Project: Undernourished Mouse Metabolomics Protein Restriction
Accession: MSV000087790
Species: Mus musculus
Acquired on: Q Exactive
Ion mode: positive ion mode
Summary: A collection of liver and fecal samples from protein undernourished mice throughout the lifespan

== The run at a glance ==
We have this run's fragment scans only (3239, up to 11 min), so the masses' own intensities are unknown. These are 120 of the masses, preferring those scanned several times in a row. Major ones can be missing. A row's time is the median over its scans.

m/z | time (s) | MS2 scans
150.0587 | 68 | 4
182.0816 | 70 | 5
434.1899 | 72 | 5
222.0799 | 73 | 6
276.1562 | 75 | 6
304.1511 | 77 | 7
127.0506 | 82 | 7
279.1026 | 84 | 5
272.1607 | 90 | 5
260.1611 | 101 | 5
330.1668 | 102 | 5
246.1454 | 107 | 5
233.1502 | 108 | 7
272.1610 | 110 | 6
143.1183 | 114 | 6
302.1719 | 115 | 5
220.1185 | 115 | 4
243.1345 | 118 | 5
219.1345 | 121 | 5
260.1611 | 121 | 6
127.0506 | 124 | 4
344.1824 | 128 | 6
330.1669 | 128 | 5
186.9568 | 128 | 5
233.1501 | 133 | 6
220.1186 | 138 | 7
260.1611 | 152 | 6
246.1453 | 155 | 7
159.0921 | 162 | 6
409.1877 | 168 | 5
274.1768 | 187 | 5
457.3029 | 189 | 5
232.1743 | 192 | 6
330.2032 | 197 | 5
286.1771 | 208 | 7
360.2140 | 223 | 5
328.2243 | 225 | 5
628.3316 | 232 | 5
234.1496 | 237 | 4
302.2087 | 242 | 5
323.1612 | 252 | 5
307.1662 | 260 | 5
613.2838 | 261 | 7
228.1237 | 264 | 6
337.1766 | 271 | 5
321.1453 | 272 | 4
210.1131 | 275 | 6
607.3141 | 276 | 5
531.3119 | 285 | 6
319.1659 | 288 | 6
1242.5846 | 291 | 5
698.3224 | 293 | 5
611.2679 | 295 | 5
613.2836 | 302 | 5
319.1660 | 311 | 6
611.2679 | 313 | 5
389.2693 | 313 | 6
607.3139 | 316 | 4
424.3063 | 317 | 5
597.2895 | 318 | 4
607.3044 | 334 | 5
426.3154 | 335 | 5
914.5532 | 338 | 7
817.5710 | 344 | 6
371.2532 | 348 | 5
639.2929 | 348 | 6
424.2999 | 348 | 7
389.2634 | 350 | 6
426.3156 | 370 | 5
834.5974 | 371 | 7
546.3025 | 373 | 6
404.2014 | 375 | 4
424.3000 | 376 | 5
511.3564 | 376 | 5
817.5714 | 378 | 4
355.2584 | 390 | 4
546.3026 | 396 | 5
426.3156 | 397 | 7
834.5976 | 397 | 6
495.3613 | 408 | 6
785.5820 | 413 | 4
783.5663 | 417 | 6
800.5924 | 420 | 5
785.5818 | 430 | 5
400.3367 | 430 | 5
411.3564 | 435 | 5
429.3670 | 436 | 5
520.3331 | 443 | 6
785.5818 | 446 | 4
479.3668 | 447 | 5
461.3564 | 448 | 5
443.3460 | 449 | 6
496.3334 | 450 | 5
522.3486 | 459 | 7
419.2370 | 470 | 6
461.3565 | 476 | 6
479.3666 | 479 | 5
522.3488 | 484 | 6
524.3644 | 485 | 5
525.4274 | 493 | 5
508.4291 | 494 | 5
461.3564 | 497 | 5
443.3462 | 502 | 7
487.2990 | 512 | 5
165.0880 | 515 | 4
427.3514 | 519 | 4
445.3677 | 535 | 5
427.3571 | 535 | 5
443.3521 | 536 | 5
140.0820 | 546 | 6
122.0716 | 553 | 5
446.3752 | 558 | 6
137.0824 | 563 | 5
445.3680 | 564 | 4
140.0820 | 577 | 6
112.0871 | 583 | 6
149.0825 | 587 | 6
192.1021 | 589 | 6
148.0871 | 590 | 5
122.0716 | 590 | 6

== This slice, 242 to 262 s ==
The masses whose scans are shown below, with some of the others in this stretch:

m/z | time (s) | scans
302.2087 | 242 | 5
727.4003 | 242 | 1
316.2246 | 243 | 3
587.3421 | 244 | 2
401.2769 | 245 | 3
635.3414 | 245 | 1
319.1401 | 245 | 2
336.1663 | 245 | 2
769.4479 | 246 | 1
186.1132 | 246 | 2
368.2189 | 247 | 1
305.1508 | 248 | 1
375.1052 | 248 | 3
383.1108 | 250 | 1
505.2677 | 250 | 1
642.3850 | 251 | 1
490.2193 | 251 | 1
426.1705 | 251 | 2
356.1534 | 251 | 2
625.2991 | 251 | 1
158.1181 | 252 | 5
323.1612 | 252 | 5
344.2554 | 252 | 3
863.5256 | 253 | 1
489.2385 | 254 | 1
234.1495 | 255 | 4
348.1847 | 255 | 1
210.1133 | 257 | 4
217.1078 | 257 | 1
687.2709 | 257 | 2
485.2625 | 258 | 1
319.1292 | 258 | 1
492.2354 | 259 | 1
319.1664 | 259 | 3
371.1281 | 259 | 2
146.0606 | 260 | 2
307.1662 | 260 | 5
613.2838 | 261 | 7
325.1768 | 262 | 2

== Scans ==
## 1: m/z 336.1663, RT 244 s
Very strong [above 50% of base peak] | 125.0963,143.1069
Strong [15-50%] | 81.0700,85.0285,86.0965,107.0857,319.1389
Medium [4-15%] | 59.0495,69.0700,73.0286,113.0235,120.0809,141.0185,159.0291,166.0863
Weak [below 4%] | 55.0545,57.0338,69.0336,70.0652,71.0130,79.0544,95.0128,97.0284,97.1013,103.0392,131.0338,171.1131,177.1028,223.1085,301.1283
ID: The ion is C14H26NO8+. Estimated probability 1.00.
Annotated peaks: 59.0495: C3H7O+ | 69.0700: C5H9+ | 73.0286: C3H5O2+ | 81.0700: C6H9+ | 85.0285: C4H5O2+ | 107.0857: C8H11+ | 113.0235: C5H5O3+ | 125.0963: C8H13O+ | 141.0185: C6H5O4+ | 143.1069: C8H15O2+ (C6H11NO6 lost) | 159.0291: C6H7O5+ (C8H19NO3 lost) | 166.0863: C9H12NO2+ | 319.1389: C14H23O8+ (NH3 lost)

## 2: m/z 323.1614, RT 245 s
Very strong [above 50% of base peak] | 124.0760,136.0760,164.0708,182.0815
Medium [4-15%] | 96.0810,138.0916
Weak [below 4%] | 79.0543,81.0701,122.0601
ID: Tentative composition C16H23N2O5+. Estimated probability 0.51.
Annotated peaks: 96.0810: C6H10N+ | 124.0760: C7H10NO+ (C9H13NO4 lost) | 136.0760: C8H10NO+ (C8H13NO4 lost) | 138.0916: C8H12NO+ (C8H11NO4 lost) | 164.0708: C9H10NO2+ (C7H13NO3 lost) | 182.0815: C9H12NO3+ (C7H11NO2 lost)

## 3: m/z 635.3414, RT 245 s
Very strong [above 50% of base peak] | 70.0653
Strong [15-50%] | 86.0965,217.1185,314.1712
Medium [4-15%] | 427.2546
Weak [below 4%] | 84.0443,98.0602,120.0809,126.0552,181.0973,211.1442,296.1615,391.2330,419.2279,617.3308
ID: Likely formula C30H46N6O9 ([M+H]+, ion C30H47N6O9+). Estimated probability 0.79.
Annotated peaks: 70.0653: C4H8N+ | 86.0965: C5H12N+ | 217.1185: C9H17N2O4+ | 314.1712: C14H24N3O5+ | 427.2546: C20H35N4O6+
Candidates for C30H46N6O9 [M+H]+, with the chance of each: CC(C)CC(NC(=O)C1CCCN1C(=O)C1CCC(=O)N1)C(=O)N1CCCC1C(=O)N1CCCC1C(=O)NC(C(=O)O)C(C)O (in silico) (12%) | none of these (88%)

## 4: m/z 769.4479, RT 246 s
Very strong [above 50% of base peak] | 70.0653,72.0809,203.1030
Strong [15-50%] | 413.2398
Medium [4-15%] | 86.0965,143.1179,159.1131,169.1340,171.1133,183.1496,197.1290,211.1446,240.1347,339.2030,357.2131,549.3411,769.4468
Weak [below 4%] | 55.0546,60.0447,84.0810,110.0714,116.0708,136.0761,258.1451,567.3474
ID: Likely formula C35H60N8O11 ([M+H]+, ion C35H61N8O11+). Estimated probability 0.91.
Annotated peaks: 70.0653: C4H8N+ | 72.0809: C4H10N+ | 86.0965: C5H12N+ | 143.1179: C7H15N2O+ | 159.1131: C7H15N2O2+ | 169.1340: C9H17N2O+ | 171.1133: C8H15N2O2+ | 183.1496: C10H19N2O+ | 197.1290: C10H17N2O2+ | 203.1030: C8H15N2O4+ | 211.1446: C11H19N2O2+ | 240.1347: C11H18N3O3+ | 769.4468: precursor

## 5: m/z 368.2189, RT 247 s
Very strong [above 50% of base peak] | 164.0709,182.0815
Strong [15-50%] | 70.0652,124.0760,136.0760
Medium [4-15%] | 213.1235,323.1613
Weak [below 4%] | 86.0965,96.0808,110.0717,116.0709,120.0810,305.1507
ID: Tentative composition C18H30N3O5+. This ion alone may not settle the call. Estimated probability 0.78.
Annotated peaks: 70.0652: C4H8N+ | 124.0760: C7H10NO+ | 136.0760: C8H10NO+ | 164.0709: C9H10NO2+ | 182.0815: C9H12NO3+ (C9H18N2O2 lost) | 213.1235: C10H17N2O3+ (C8H13NO2 lost) | 323.1613: C16H23N2O5+ (C2H7N lost)

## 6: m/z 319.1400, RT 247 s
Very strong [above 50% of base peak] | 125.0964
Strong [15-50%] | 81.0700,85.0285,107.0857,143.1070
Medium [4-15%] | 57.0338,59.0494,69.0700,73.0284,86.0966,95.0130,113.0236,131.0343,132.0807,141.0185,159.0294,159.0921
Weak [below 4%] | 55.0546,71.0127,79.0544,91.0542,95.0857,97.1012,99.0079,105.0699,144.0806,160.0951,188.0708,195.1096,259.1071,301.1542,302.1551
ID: The ion is C14H23O8+. Estimated probability 0.99.
Annotated peaks: 57.0338: C3H5O+ | 59.0494: C3H7O+ | 69.0700: C5H9+ | 73.0284: C3H5O2+ | 81.0700: C6H9+ | 85.0285: C4H5O2+ | 95.0130: C5H3O2+ | 107.0857: C8H11+ | 113.0236: C5H5O3+ | 125.0964: C8H13O+ (C6H10O7 lost) | 131.0343: C5H7O4+ (C9H16O4 lost) | 141.0185: C6H5O4+ (C8H18O4 lost) | 143.1070: C8H15O2+ (C6H8O6 lost) | 159.0294: C6H7O5+ (C8H16O3 lost)

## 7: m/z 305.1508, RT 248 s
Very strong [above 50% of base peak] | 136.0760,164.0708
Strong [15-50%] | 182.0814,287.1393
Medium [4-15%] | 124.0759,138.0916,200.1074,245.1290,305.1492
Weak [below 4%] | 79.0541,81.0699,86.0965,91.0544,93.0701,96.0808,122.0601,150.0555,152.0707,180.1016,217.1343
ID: The ion is C16H21N2O4+. Estimated probability 0.99.
Annotated peaks: 124.0759: C7H10NO+ (C9H11NO3 lost) | 136.0760: C8H10NO+ (C8H11NO3 lost) | 138.0916: C8H12NO+ (C8H9NO3 lost) | 164.0708: C9H10NO2+ (C7H11NO2 lost) | 182.0814: C9H12NO3+ (C7H9NO lost) | 200.1074: C13H14NO+ (C3H7NO3 lost) | 245.1290: C14H17N2O2+ (C2H4O2 lost) | 287.1393: C16H19N2O3+ (H2O lost) | 305.1492: precursor

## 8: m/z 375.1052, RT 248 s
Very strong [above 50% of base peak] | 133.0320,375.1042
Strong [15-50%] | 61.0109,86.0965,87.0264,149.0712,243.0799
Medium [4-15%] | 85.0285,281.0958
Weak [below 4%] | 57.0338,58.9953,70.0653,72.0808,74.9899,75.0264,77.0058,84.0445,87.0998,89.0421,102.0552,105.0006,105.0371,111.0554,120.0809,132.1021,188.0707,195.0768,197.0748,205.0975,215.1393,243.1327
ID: Candidate ion formulas, none certain: C15H23N2O5S2+ 0.63. If right, neutral C15H22N2O5S2, [M+H]+. Under C15H23N2O5S2+: peaks explained: 281.0958 C13H17N2O3S+, 243.0799 C10H15N2O3S+, 215.1393 C10H19N2O3+, 149.0712 C8H9N2O+, 133.0320 C5H9O2S+, 111.0554 C5H7N2O+, 105.0371 C4H9OS+, 105.0006 C3H5O2S+, 87.0264 C4H7S+, 86.0965 C5H12N+, 85.0285 C4H5O2+, 75.0264 C3H7S+, 61.0109 C2H5S+.

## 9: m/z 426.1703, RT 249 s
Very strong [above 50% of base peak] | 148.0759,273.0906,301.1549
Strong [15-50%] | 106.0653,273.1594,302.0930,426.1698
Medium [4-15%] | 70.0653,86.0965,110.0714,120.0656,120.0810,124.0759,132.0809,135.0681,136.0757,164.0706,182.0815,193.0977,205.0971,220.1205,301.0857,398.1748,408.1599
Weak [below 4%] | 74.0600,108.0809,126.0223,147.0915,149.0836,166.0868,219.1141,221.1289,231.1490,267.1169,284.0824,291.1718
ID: Candidate ion formulas, none certain: C19H28N3O6S+ 0.74. If right, neutral C19H27N3O6S, [M+H]+. Under C19H28N3O6S+: fragments: 408.1599 C19H26N3O5S+, 398.1748 C18H28N3O5S+, 301.1549 C17H21N2O3+, 301.0857 C12H17N2O5S+, 273.1594 C16H21N2O2+, 273.0906 C11H17N2O4S+, 205.0971 C11H13N2O2+, 193.0977 C10H13N2O2+, 182.0815 C9H12NO3+, 164.0706 C9H10NO2+, 148.0759 C9H10NO+, 136.0757 C8H10NO+, 132.0809 C9H10N+, 124.0759 C7H10NO+, 120.0810 C8H10N+, 120.0656 C4H10NO3+, 110.0714 C5H8N3+, 106.0653 C7H8N+, 86.0965 C5H12N+, 70.0653 C4H8N+.

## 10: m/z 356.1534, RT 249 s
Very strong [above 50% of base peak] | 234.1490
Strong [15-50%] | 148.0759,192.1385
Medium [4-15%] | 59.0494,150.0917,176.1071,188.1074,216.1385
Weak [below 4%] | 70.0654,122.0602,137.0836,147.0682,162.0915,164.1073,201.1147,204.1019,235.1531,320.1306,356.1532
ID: Candidate ion formulas, none certain: C17H26NO5S+ 0.90. If right, neutral C17H25NO5S, [M+H]+. Under C17H26NO5S+: fragment formulas: 234.1490 C14H20NO2+, 216.1385 C14H18NO+, 192.1385 C12H18NO+, 188.1074 C12H14NO+, 176.1071 C11H14NO+, 150.0917 C9H12NO+, 148.0759 C9H10NO+, 59.0494 C3H7O+.

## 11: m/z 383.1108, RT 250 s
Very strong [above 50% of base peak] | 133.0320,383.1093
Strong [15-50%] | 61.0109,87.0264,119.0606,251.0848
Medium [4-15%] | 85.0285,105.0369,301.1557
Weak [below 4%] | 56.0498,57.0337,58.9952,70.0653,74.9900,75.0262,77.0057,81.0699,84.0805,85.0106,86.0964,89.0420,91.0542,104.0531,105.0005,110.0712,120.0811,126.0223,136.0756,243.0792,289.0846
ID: Tentative composition C19H20NaO7+. This ion alone may not settle the call. Much of the strong signal is not assigned to this ion.

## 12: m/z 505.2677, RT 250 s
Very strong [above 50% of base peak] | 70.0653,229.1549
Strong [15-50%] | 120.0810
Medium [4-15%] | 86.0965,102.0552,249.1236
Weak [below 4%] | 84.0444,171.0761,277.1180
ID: Tentative composition C25H37N4O7+. Estimated probability 0.81.
Annotated peaks: 70.0653: C4H8N+ | 86.0965: C5H12N+ | 102.0552: C4H8NO2+ | 120.0810: C8H10N+ | 229.1549: C11H21N2O3+ | 249.1236: C13H17N2O3+

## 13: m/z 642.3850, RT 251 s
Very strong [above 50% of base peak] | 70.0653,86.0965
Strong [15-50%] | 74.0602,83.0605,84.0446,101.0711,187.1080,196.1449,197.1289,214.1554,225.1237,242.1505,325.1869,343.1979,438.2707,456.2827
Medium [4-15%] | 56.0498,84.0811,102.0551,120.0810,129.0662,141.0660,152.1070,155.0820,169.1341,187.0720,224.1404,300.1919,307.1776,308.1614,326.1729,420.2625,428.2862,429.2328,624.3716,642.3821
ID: Likely formula C29H51N7O9 ([M+H]+, ion C29H52N7O9+). Estimated probability 0.97.
Annotated peaks: 56.0498: C3H6N+ | 70.0653: C4H8N+ | 74.0602: C3H8NO+ | 83.0605: C4H7N2+ | 84.0446: C4H6NO+ | 84.0811: C5H10N+ | 86.0965: C5H12N+ | 101.0711: C4H9N2O+ | 102.0551: C4H8NO2+ | 120.0810: C8H10N+ | 129.0662: C5H9N2O2+ | 141.0660: C6H9N2O2+ | 152.1070: C9H14NO+ | 155.0820: C7H11N2O2+ | 169.1341: C9H17N2O+ | 187.1080: C8H15N2O3+ | 196.1449: C10H18N3O+ | 197.1289: C10H17N2O2+ | 214.1554: C10H20N3O2+ | 224.1404: C11H18N3O2+ | 225.1237: C11H17N2O3+ | 242.1505: C11H20N3O3+ | 300.1919: C14H26N3O4+ | 307.1776: C15H23N4O3+ | 429.2328: C14H33N6O9+ | 456.2827: C21H38N5O6+ (C8H14N2O3 lost) | 624.3716: C29H50N7O8+ (H2O lost) | 642.3821: precursor

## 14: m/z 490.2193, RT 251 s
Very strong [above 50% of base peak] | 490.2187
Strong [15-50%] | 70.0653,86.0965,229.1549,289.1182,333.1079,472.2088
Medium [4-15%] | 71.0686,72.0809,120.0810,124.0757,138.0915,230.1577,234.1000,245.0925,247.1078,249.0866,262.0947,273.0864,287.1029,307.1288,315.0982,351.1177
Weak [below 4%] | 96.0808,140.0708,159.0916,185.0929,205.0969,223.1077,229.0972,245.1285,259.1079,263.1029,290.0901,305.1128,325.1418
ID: Tentative composition C24H32N3O8+. Estimated probability 0.60.
Annotated peaks: 70.0653: C4H8N+ | 72.0809: C4H10N+ | 86.0965: C5H12N+ | 96.0808: C6H10N+ | 120.0810: C8H10N+ | 124.0757: C7H10NO+ | 138.0915: C8H12NO+ | 140.0708: C7H10NO2+ | 159.0916: C10H11N2+ | 185.0929: C8H13N2O3+ | 205.0969: C11H13N2O2+ | 223.1077: C11H15N2O3+ | 229.0972: C13H13N2O2+ | 229.1549: C11H21N2O3+ | 234.1000: C12H14N2O3+• | 245.0925: C13H13N2O3+ | 245.1285: C14H17N2O2+ | 247.1078: C13H15N2O3+ | 249.0866: C12H13N2O4+ | 259.1079: C14H15N2O3+ | 263.1029: C13H15N2O4+ | 273.0864: C14H13N2O4+ | 287.1029: C15H15N2O4+ | 289.1182: C15H17N2O4+ | 305.1128: C15H17N2O5+ (C9H15NO3 lost) | 307.1288: C15H19N2O5+ (C9H13NO3 lost) | 315.0982: C16H15N2O5+ (C8H17NO3 lost) | 333.1079: C16H17N2O6+ (C8H15NO2 lost) | 472.2088: C24H30N3O7+ (H2O lost) | 490.2187: precursor

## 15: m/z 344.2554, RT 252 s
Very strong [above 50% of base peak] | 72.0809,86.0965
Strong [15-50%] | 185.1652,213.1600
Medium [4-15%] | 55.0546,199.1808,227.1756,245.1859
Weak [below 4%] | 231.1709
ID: Likely formula C17H33N3O4 ([M+H]+, ion C17H34N3O4+). Estimated probability 0.99.
Annotated peaks: 55.0546: C4H7+ | 72.0809: C4H10N+ | 86.0965: C5H12N+ | 185.1652: C10H21N2O+ (C7H13NO3 lost) | 199.1808: C11H23N2O+ (C6H11NO3 lost) | 213.1600: C11H21N2O2+ (C6H13NO2 lost) | 227.1756: C12H23N2O2+ (C5H11NO2 lost) | 245.1859: C12H25N2O3+ (C5H9NO lost)
Candidates for C17H33N3O4 [M+H]+, with the chance of each: Val-Ile-Ile, CCC(C)C(NC(=O)C(NC(=O)C(N)C(C)C)C(C)CC)C(=O)O (6%) | Val-Ile-Leu, CCC(C)C(NC(=O)C(N)C(C)C)C(=O)NC(CC(C)C)C(=O)O (4%) | Val-Leu-Ile, CCC(C)C(NC(=O)C(CC(C)C)NC(=O)C(N)C(C)C)C(=O)O (3%) | none of these (87%)

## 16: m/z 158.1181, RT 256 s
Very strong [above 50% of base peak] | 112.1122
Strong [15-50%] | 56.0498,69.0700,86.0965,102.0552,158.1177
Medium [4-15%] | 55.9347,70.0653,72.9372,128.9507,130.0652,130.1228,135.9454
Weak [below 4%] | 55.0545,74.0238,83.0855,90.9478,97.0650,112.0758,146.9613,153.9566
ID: Likely formula C8H15NO2 ([M+H]+, ion C8H16NO2+). Estimated probability 0.85.
Annotated peaks: 56.0498: C3H6N+ (C5H10O2 lost) | 69.0700: C5H9+ (C3H7NO2 lost) | 70.0653: C4H8N+ (C4H8O2 lost) | 86.0965: C5H12N+ (C3H4O2 lost) | 102.0552: C4H8NO2+ (C4H8 lost) | 112.1122: C7H14N+ (CH2O2 lost) | 130.1228: C7H16NO+ (CO lost) | 158.1177: precursor
Candidates for C8H15NO2 [M+H]+, with the chance of each: 2-(ethenylamino)-4-methylpentanoic acid, C=CNC(CC(C)C)C(=O)O (13%) | 2-methyl-4-(2-methylpropyl)-1,3-oxazolidin-5-one, CC(C)CC1NC(C)OC1=O (4%) | none of these (83%)

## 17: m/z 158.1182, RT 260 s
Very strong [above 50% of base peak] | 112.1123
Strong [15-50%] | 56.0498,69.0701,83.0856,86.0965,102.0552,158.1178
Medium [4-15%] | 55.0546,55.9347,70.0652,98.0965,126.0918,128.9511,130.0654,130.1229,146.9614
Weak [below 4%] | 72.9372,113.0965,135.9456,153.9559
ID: Likely formula C8H15NO2 ([M+H]+, ion C8H16NO2+). Estimated probability 0.84.
Annotated peaks: 55.0546: C4H7+ (C4H9NO2 lost) | 56.0498: C3H6N+ (C5H10O2 lost) | 69.0701: C5H9+ (C3H7NO2 lost) | 70.0652: C4H8N+ (C4H8O2 lost) | 83.0856: C6H11+ (C2H5NO2 lost) | 86.0965: C5H12N+ (C3H4O2 lost) | 98.0965: C6H12N+ (C2H4O2 lost) | 102.0552: C4H8NO2+ (C4H8 lost) | 112.1123: C7H14N+ (CH2O2 lost) | 126.0918: C7H12NO+ (CH4O lost) | 130.1229: C7H16NO+ (CO lost) | 158.1178: precursor
Candidates for C8H15NO2 [M+H]+, with the chance of each: 2-(ethenylamino)-4-methylpentanoic acid, C=CNC(CC(C)C)C(=O)O (12%) | 2-methyl-4-(2-methylpropyl)-1,3-oxazolidin-5-one, CC(C)CC1NC(C)OC1=O (4%) | none of these (84%)

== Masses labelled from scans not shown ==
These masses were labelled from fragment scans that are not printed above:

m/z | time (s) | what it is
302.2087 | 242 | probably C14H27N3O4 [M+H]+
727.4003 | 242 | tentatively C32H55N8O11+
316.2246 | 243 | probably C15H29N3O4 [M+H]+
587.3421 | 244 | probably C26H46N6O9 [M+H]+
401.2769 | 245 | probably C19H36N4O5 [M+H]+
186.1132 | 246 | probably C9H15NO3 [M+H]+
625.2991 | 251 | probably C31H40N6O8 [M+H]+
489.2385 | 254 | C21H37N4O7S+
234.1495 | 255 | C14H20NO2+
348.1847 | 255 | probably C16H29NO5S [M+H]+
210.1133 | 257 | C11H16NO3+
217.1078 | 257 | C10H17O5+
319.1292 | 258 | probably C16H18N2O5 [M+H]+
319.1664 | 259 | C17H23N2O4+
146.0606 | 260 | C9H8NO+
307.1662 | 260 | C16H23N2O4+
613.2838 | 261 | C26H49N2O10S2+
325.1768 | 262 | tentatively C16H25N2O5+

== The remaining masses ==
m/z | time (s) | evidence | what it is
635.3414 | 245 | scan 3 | probably C30H46N6O9 [M+H]+
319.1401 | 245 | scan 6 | C14H23O8+
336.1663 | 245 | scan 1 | C14H26NO8+
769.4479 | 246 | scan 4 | probably C35H60N8O11 [M+H]+
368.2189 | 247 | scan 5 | tentatively C18H30N3O5+
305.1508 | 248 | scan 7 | C16H21N2O4+
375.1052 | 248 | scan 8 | unlabelled
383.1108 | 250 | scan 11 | tentatively C19H20NaO7+ (the spectrum may be mixed)
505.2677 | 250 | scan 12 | tentatively C25H37N4O7+
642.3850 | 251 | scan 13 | probably C29H51N7O9 [M+H]+
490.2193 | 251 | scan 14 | tentatively C24H32N3O8+
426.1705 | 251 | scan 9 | unlabelled
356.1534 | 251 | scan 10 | unlabelled
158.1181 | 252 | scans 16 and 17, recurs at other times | probably C8H15NO2 [M+H]+ (perhaps background, or a peak's tail)
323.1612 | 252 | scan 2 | tentatively C16H23N2O5+
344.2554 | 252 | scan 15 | probably C17H33N3O4 [M+H]+
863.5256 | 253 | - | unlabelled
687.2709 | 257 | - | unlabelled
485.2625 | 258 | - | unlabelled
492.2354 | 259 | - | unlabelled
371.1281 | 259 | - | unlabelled